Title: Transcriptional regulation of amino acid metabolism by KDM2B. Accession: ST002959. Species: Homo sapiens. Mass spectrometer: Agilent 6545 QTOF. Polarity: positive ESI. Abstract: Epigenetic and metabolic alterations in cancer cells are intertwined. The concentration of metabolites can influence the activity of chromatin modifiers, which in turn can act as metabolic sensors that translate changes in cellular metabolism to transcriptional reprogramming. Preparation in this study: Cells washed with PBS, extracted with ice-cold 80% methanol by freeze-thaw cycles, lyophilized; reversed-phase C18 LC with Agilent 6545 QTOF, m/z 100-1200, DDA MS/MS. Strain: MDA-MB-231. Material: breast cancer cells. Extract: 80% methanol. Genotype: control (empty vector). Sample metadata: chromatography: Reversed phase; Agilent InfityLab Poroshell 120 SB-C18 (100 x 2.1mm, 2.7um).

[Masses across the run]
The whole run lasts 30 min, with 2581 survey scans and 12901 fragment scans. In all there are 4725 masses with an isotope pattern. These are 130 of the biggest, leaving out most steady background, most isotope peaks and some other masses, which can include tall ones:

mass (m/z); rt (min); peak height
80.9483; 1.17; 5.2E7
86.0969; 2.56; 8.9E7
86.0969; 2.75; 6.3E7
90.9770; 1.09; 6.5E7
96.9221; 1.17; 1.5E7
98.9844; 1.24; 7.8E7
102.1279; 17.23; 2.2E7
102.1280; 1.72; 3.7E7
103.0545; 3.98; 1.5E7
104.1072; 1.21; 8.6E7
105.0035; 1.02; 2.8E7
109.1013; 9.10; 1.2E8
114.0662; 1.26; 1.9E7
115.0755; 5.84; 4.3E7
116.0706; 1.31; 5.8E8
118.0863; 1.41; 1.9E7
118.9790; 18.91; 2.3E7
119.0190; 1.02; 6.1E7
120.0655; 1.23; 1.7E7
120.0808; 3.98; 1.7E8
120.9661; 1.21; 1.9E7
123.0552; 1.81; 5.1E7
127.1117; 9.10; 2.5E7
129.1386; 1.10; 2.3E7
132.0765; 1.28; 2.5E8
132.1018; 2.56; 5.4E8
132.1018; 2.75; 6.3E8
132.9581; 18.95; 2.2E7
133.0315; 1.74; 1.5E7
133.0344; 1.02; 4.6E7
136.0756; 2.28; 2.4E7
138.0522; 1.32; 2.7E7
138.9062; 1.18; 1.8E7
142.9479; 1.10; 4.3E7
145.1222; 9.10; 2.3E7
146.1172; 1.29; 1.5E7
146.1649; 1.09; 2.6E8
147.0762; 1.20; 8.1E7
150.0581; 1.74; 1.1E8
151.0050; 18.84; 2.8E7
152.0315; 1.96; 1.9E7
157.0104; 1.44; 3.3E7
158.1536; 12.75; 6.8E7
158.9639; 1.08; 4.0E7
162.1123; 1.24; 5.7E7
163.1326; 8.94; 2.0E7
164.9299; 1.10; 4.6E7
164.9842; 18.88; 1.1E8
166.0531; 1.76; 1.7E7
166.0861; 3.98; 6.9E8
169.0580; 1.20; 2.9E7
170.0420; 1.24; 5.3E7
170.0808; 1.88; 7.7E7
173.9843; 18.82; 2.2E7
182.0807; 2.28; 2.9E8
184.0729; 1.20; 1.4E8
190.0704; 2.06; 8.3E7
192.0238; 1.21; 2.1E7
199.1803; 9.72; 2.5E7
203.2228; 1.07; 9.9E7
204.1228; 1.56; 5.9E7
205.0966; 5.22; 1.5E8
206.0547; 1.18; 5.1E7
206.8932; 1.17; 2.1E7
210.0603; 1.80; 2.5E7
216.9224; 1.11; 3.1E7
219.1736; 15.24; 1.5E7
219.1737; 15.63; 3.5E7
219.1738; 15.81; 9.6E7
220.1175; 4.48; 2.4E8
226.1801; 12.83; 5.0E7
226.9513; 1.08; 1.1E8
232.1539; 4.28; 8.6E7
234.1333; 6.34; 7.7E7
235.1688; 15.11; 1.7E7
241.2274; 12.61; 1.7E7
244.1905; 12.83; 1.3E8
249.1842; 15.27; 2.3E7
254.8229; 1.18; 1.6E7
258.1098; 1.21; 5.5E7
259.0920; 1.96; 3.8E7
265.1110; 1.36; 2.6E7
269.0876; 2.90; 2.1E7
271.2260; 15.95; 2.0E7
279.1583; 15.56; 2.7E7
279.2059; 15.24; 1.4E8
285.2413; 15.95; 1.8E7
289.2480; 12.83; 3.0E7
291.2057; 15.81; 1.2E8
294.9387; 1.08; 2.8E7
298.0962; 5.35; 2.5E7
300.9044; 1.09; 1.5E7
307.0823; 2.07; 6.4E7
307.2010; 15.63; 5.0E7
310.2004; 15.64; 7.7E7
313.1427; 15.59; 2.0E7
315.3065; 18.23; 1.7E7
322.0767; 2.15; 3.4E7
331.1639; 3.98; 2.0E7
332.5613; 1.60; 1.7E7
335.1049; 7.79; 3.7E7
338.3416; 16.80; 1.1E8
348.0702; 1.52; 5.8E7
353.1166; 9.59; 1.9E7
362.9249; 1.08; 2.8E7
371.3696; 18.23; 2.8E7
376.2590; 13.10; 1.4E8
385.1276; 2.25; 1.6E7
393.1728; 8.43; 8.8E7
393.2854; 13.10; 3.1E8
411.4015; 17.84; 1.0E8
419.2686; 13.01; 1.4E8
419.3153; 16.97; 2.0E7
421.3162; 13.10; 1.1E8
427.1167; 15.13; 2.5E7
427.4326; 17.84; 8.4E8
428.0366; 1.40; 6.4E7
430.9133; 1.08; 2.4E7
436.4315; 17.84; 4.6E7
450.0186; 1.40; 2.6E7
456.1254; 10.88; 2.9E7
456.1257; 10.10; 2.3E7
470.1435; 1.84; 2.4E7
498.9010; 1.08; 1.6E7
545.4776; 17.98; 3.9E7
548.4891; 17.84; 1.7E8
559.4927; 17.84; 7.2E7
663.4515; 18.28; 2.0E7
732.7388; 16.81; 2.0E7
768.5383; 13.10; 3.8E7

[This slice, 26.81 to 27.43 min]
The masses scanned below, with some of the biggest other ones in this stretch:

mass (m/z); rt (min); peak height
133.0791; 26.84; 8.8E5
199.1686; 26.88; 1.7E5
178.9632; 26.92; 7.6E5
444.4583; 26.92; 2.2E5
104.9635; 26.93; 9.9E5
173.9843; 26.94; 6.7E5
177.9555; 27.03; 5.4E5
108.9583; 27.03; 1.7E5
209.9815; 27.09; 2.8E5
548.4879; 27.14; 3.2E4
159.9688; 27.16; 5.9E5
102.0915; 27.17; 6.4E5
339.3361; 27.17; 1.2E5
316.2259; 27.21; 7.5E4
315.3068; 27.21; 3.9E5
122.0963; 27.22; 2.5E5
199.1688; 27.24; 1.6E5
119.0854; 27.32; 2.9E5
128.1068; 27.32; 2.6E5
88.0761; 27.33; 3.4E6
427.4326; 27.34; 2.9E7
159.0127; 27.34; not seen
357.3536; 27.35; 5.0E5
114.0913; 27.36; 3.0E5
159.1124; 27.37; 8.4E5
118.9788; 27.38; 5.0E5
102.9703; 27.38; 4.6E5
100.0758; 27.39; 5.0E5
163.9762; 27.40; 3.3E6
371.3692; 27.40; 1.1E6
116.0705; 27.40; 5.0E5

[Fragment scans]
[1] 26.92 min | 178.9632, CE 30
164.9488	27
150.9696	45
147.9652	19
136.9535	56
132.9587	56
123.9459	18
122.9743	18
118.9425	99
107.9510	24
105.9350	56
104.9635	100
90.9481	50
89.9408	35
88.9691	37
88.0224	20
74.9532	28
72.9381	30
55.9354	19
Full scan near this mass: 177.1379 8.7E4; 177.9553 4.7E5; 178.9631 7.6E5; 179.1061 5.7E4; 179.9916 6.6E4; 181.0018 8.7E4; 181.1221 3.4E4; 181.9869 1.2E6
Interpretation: Likely inorganic or metal-containing ion.

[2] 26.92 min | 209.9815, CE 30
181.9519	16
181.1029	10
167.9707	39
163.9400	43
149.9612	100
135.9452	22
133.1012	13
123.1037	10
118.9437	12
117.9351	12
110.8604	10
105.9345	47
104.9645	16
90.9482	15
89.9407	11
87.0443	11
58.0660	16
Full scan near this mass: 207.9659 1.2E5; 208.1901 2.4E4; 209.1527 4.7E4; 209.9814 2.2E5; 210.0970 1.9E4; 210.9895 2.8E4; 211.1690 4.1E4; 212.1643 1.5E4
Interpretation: Likely inorganic or metal-containing ion.

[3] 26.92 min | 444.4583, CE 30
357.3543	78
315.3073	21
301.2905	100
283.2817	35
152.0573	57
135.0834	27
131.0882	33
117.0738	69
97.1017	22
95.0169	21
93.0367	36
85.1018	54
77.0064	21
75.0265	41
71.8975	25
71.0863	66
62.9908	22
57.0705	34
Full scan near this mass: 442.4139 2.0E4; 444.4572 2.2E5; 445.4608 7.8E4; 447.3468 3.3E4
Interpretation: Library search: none. No formula scored well. By mass alone: 97.1017 C7H13+, 85.1018 C6H13+, 71.0863 C5H11+, 57.0705 C4H9+.

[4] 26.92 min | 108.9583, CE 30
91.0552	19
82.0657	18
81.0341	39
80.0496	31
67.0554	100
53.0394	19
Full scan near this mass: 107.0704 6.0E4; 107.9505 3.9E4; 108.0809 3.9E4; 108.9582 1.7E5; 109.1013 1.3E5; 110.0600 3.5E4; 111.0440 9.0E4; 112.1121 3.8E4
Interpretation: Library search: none. No formula scored well.

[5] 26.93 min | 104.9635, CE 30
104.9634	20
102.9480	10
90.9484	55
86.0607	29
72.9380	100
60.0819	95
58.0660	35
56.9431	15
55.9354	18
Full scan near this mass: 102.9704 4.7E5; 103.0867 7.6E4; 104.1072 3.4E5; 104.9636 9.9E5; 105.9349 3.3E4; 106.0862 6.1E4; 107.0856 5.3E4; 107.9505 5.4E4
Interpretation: Reads as iron adduct ion (FeCH5O2+).

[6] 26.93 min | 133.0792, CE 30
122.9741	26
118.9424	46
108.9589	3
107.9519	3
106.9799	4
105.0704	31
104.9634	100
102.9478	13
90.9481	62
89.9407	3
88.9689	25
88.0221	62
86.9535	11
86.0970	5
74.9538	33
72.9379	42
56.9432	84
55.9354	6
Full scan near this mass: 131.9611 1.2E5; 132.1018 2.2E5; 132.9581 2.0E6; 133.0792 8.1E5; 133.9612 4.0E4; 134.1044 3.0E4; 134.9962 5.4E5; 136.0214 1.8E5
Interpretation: Ion formula probably C5H13N2S+. Much of the strong signal is not assigned to this ion. The spectrum may be mixed.

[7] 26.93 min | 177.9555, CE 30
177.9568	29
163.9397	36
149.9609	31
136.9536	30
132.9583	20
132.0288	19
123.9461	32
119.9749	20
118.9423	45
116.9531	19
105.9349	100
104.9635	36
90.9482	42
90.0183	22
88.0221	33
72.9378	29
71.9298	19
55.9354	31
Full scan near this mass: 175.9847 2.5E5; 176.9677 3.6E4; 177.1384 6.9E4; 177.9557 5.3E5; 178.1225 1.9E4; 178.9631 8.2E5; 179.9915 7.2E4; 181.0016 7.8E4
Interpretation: Likely inorganic or metal-containing ion.

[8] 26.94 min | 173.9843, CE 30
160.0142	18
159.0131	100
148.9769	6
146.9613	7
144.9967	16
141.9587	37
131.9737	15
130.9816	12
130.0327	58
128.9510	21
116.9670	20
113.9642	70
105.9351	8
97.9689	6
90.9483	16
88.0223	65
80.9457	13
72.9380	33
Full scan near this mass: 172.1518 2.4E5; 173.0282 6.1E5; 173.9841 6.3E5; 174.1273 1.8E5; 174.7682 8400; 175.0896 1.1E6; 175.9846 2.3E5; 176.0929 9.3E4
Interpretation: Likely inorganic or metal-containing ion.

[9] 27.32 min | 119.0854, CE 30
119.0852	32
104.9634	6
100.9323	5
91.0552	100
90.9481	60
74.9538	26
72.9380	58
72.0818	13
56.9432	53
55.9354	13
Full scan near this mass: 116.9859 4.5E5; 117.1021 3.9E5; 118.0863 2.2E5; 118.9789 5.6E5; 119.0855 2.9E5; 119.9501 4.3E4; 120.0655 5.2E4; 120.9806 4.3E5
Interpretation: Composition C9H11+; not identified further. May be an in-source fragment. Much of the strong signal is not assigned to this ion. The spectrum may be mixed.

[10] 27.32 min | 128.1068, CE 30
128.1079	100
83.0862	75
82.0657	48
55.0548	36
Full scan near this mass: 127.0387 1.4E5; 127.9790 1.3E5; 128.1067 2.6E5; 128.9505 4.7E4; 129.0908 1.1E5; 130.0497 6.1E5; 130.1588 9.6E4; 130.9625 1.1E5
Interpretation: Ion C7H14NO+, likely [M+H]+ of C7H13NO; structure open.
Structure candidates for C7H13NO [M+H]+, most likely first: N-Cyclohexylformamide, O=CNC1CCCCC1: 0.37; Cyclohexanecarboxamide, NC(=O)C1CCCCC1: 0.04; other: 0.59
Peak assignments: 55.0548 C4H7+; 82.0657 C5H8N+; 83.0862 C6H11+; 128.1079 precursor

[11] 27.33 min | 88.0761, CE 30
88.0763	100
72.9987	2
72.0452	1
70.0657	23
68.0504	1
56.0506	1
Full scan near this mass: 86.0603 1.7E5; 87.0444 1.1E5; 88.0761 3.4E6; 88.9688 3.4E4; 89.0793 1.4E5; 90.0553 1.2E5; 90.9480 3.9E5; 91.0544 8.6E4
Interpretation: Composition C4H10NO+; not identified further.
Structure candidates, most likely first: Diethanolamine, OCCNCCO as [M+H-H2O]+: 0.28; 1,2-dimethylaziridin-2-ol, CN1CC1(C)O as [M+H]+: 0.05; 2-(1-Aziridinyl)ethanol, OCCN1CC1 as [M+H]+: 0.04; other: 0.63
Peak assignments: 70.0657 C4H8N+; 88.0763 precursor

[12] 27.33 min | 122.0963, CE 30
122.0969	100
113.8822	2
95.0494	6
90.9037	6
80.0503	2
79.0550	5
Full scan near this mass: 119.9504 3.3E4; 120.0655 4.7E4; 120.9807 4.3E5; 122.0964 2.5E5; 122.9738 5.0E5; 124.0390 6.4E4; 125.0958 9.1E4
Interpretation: Ion C8H12N+, likely [M+H]+ of C8H11N; structure open.

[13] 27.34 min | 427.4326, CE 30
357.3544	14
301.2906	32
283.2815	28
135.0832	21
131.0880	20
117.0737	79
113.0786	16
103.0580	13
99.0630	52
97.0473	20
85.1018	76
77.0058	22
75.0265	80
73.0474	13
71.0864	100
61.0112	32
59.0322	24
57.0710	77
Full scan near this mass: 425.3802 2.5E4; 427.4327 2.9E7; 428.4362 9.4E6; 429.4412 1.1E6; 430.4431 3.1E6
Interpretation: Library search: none. No formula scored well. By mass alone: 85.1018 C6H13+, 71.0864 C5H11+.

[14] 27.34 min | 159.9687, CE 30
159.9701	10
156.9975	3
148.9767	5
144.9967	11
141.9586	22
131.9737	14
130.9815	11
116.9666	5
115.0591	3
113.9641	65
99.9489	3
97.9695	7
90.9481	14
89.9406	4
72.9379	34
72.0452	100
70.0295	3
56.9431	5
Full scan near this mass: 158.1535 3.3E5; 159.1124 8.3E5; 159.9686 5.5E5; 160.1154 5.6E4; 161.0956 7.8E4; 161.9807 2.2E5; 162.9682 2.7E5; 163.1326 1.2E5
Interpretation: Likely inorganic or metal-containing ion. A better scan would help confirm this.

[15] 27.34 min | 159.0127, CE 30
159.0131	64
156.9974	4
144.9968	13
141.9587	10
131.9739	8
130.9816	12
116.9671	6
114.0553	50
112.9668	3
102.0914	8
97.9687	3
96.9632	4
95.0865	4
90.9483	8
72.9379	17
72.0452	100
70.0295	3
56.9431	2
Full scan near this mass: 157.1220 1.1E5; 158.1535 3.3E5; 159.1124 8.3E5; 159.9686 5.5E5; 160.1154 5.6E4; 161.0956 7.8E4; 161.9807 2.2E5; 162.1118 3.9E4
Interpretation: Likely inorganic or metal-containing ion. A better scan would help confirm this.

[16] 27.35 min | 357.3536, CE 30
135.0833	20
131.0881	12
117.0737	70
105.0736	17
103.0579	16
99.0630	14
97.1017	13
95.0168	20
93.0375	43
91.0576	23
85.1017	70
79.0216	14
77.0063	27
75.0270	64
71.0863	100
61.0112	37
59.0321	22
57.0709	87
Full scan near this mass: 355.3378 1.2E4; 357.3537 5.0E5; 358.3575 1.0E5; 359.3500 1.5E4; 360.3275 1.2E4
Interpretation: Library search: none. No formula scored well. By mass alone: 97.1017 C7H13+, 85.1017 C6H13+, 71.0863 C5H11+.

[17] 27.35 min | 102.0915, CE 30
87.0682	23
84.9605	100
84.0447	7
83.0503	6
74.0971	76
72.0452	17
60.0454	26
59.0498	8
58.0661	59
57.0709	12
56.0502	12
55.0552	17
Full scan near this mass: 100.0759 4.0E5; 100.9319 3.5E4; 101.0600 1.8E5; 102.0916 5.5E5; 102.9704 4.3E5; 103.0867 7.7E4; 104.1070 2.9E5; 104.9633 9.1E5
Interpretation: Ion formula probably C5H12NO+.
Peak assignments: 55.0552 C4H7+; 56.0502 C3H6N+; 57.0709 C4H9+; 58.0661 C3H8N+; 59.0498 C3H7O+; 60.0454 C2H6NO+; 72.0452 C3H6NO+; 74.0971 C4H12N+

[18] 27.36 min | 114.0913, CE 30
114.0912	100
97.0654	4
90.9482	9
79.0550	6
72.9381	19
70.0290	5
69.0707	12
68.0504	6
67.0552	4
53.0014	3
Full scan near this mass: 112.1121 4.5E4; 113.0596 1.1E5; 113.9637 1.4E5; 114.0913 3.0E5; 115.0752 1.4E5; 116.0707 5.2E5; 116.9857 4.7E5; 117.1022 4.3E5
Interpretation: Ion formula probably C6H12NO+.
Structure candidates for C6H11NO [M+H]+, most likely first: Caprolactam, OC1=NCCCCC1: 0.16; other: 0.84
Peak assignments: 67.0552 C5H7+; 68.0504 C4H6N+; 69.0707 C5H9+; 70.0290 C3H4NO+; 79.0550 C6H7+; 97.0654 C6H9O+; 114.0912 precursor

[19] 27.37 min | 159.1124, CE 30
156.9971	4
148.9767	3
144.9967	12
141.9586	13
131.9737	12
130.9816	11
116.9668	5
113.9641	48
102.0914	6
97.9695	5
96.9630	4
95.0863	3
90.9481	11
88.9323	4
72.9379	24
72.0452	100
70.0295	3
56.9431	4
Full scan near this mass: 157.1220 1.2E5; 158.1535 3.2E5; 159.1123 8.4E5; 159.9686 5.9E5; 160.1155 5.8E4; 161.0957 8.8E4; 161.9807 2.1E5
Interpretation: Ion C7H15N2O2+, likely [M+H]+ of C7H14N2O2; structure open.

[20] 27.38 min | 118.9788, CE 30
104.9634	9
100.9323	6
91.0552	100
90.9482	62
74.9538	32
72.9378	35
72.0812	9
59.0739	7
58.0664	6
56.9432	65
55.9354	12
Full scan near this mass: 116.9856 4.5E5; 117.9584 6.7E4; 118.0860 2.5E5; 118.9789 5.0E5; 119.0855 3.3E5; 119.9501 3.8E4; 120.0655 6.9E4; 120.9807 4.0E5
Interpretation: Likely inorganic or metal-containing ion.

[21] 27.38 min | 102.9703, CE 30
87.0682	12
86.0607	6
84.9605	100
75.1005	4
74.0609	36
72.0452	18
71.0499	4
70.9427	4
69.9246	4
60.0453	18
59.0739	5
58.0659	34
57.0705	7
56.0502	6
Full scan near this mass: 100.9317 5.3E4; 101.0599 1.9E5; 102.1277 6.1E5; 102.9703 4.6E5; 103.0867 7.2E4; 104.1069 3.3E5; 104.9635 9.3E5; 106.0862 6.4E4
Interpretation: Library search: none. No formula scored well. Losses from the precursor: H2O to 84.9605.

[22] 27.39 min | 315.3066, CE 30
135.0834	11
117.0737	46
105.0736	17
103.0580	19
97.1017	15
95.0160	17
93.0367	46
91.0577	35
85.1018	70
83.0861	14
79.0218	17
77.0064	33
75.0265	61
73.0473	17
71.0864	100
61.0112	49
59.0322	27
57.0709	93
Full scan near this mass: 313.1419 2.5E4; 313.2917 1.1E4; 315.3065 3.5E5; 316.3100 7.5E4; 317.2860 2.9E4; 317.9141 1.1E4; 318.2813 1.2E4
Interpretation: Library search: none. No formula scored well. By mass alone: 97.1017 C7H13+, 85.1018 C6H13+, 83.0861 C6H11+.

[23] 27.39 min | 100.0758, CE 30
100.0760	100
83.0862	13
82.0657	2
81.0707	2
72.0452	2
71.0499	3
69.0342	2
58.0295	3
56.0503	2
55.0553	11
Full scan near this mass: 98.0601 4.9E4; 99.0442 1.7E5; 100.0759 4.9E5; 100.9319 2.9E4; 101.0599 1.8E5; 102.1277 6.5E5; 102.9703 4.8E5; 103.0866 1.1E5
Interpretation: Ion formula probably C5H10NO+.
Peak assignments: 55.0553 C4H7+; 56.0503 C3H6N+; 58.0295 C2H4NO+; 69.0342 C4H5O+; 71.0499 C4H7O+; 72.0452 C3H6NO+; 82.0657 C5H8N+; 100.0760 precursor

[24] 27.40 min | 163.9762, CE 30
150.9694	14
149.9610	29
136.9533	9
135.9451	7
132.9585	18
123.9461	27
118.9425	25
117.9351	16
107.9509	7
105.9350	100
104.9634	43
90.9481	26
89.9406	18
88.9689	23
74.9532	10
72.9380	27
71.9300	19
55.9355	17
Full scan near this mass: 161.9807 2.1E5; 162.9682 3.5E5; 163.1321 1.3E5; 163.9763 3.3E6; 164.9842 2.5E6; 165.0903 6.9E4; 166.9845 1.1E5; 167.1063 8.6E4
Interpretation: Likely inorganic or metal-containing ion.

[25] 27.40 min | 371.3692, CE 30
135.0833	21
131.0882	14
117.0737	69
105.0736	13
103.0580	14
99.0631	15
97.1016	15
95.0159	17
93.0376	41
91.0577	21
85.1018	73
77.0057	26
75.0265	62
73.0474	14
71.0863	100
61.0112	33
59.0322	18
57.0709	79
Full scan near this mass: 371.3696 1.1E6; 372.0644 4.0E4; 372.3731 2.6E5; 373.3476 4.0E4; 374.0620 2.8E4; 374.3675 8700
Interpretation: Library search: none. No formula scored well. By mass alone: 97.1016 C7H13+, 85.1018 C6H13+, 71.0863 C5H11+.

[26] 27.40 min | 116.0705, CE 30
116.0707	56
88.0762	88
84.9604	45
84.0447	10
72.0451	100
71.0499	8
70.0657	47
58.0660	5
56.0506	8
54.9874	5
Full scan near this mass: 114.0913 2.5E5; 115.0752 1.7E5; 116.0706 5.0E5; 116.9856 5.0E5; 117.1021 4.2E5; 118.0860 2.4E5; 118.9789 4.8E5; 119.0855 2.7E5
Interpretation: Ion C5H10NO2+, likely [M+H]+ of C5H9NO2; structure open.
Peak assignments: 56.0506 C3H6N+; 58.0660 C3H8N+; 70.0657 C4H8N+; 71.0499 C4H7O+; 72.0451 C3H6NO+; 84.0447 C4H6NO+; 88.0762 C4H10NO+; 116.0707 precursor

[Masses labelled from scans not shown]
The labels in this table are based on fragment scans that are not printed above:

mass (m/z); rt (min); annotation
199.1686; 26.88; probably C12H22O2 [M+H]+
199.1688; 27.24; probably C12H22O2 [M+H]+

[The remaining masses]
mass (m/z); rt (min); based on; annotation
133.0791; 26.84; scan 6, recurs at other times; tentatively C5H13N2S+ (the spectrum may be mixed) (perhaps background, or a peak's tail)
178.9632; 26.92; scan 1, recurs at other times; probably an inorganic or metal-containing ion (perhaps background, or a peak's tail)
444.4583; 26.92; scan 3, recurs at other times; no label (perhaps background, or a peak's tail)
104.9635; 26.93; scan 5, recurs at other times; probably an iron adduct ion (perhaps background, or a peak's tail)
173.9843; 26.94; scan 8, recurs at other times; probably an inorganic or metal-containing ion (perhaps background, or a peak's tail)
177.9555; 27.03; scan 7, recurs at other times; probably an inorganic or metal-containing ion (perhaps background, or a peak's tail)
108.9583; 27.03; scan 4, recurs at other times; no label (perhaps background, or a peak's tail)
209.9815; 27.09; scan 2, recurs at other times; probably an inorganic or metal-containing ion (perhaps background, or a peak's tail)
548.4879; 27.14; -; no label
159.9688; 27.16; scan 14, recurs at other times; probably an inorganic or metal-containing ion (perhaps background, or a peak's tail)
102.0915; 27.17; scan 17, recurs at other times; tentatively C5H12NO+ (perhaps background, or a peak's tail)
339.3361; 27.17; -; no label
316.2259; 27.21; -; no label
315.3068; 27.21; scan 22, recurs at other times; no label (perhaps background, or a peak's tail)
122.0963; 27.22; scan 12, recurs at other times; probably C8H11N [M+H]+ (perhaps background, or a peak's tail)
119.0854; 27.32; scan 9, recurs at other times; probably C9H11+ (the spectrum may be mixed) (perhaps background, or a peak's tail)
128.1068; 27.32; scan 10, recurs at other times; probably C7H13NO [M+H]+ (perhaps background, or a peak's tail)
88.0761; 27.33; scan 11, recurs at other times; C4H10NO+ (perhaps background, or a peak's tail)
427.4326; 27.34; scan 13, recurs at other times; no label (perhaps background, or a peak's tail)
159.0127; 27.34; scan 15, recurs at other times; probably an inorganic or metal-containing ion (not in the survey scan, so doubtful) (perhaps background, or a peak's tail)
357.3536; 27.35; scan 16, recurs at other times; no label (perhaps background, or a peak's tail)
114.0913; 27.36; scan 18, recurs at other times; tentatively C6H12NO+ (perhaps background, or a peak's tail)
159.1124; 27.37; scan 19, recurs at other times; probably C7H14N2O2 [M+H]+ (perhaps background, or a peak's tail)
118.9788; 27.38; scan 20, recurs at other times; probably an inorganic or metal-containing ion (perhaps background, or a peak's tail)
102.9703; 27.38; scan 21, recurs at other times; no label (perhaps background, or a peak's tail)
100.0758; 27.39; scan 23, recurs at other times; tentatively C5H10NO+ (perhaps background, or a peak's tail)
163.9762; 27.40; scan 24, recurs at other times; probably an inorganic or metal-containing ion (perhaps background, or a peak's tail)
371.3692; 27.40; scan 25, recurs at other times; no label (perhaps background, or a peak's tail)
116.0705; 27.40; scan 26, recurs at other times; probably C5H9NO2 [M+H]+ (perhaps background, or a peak's tail)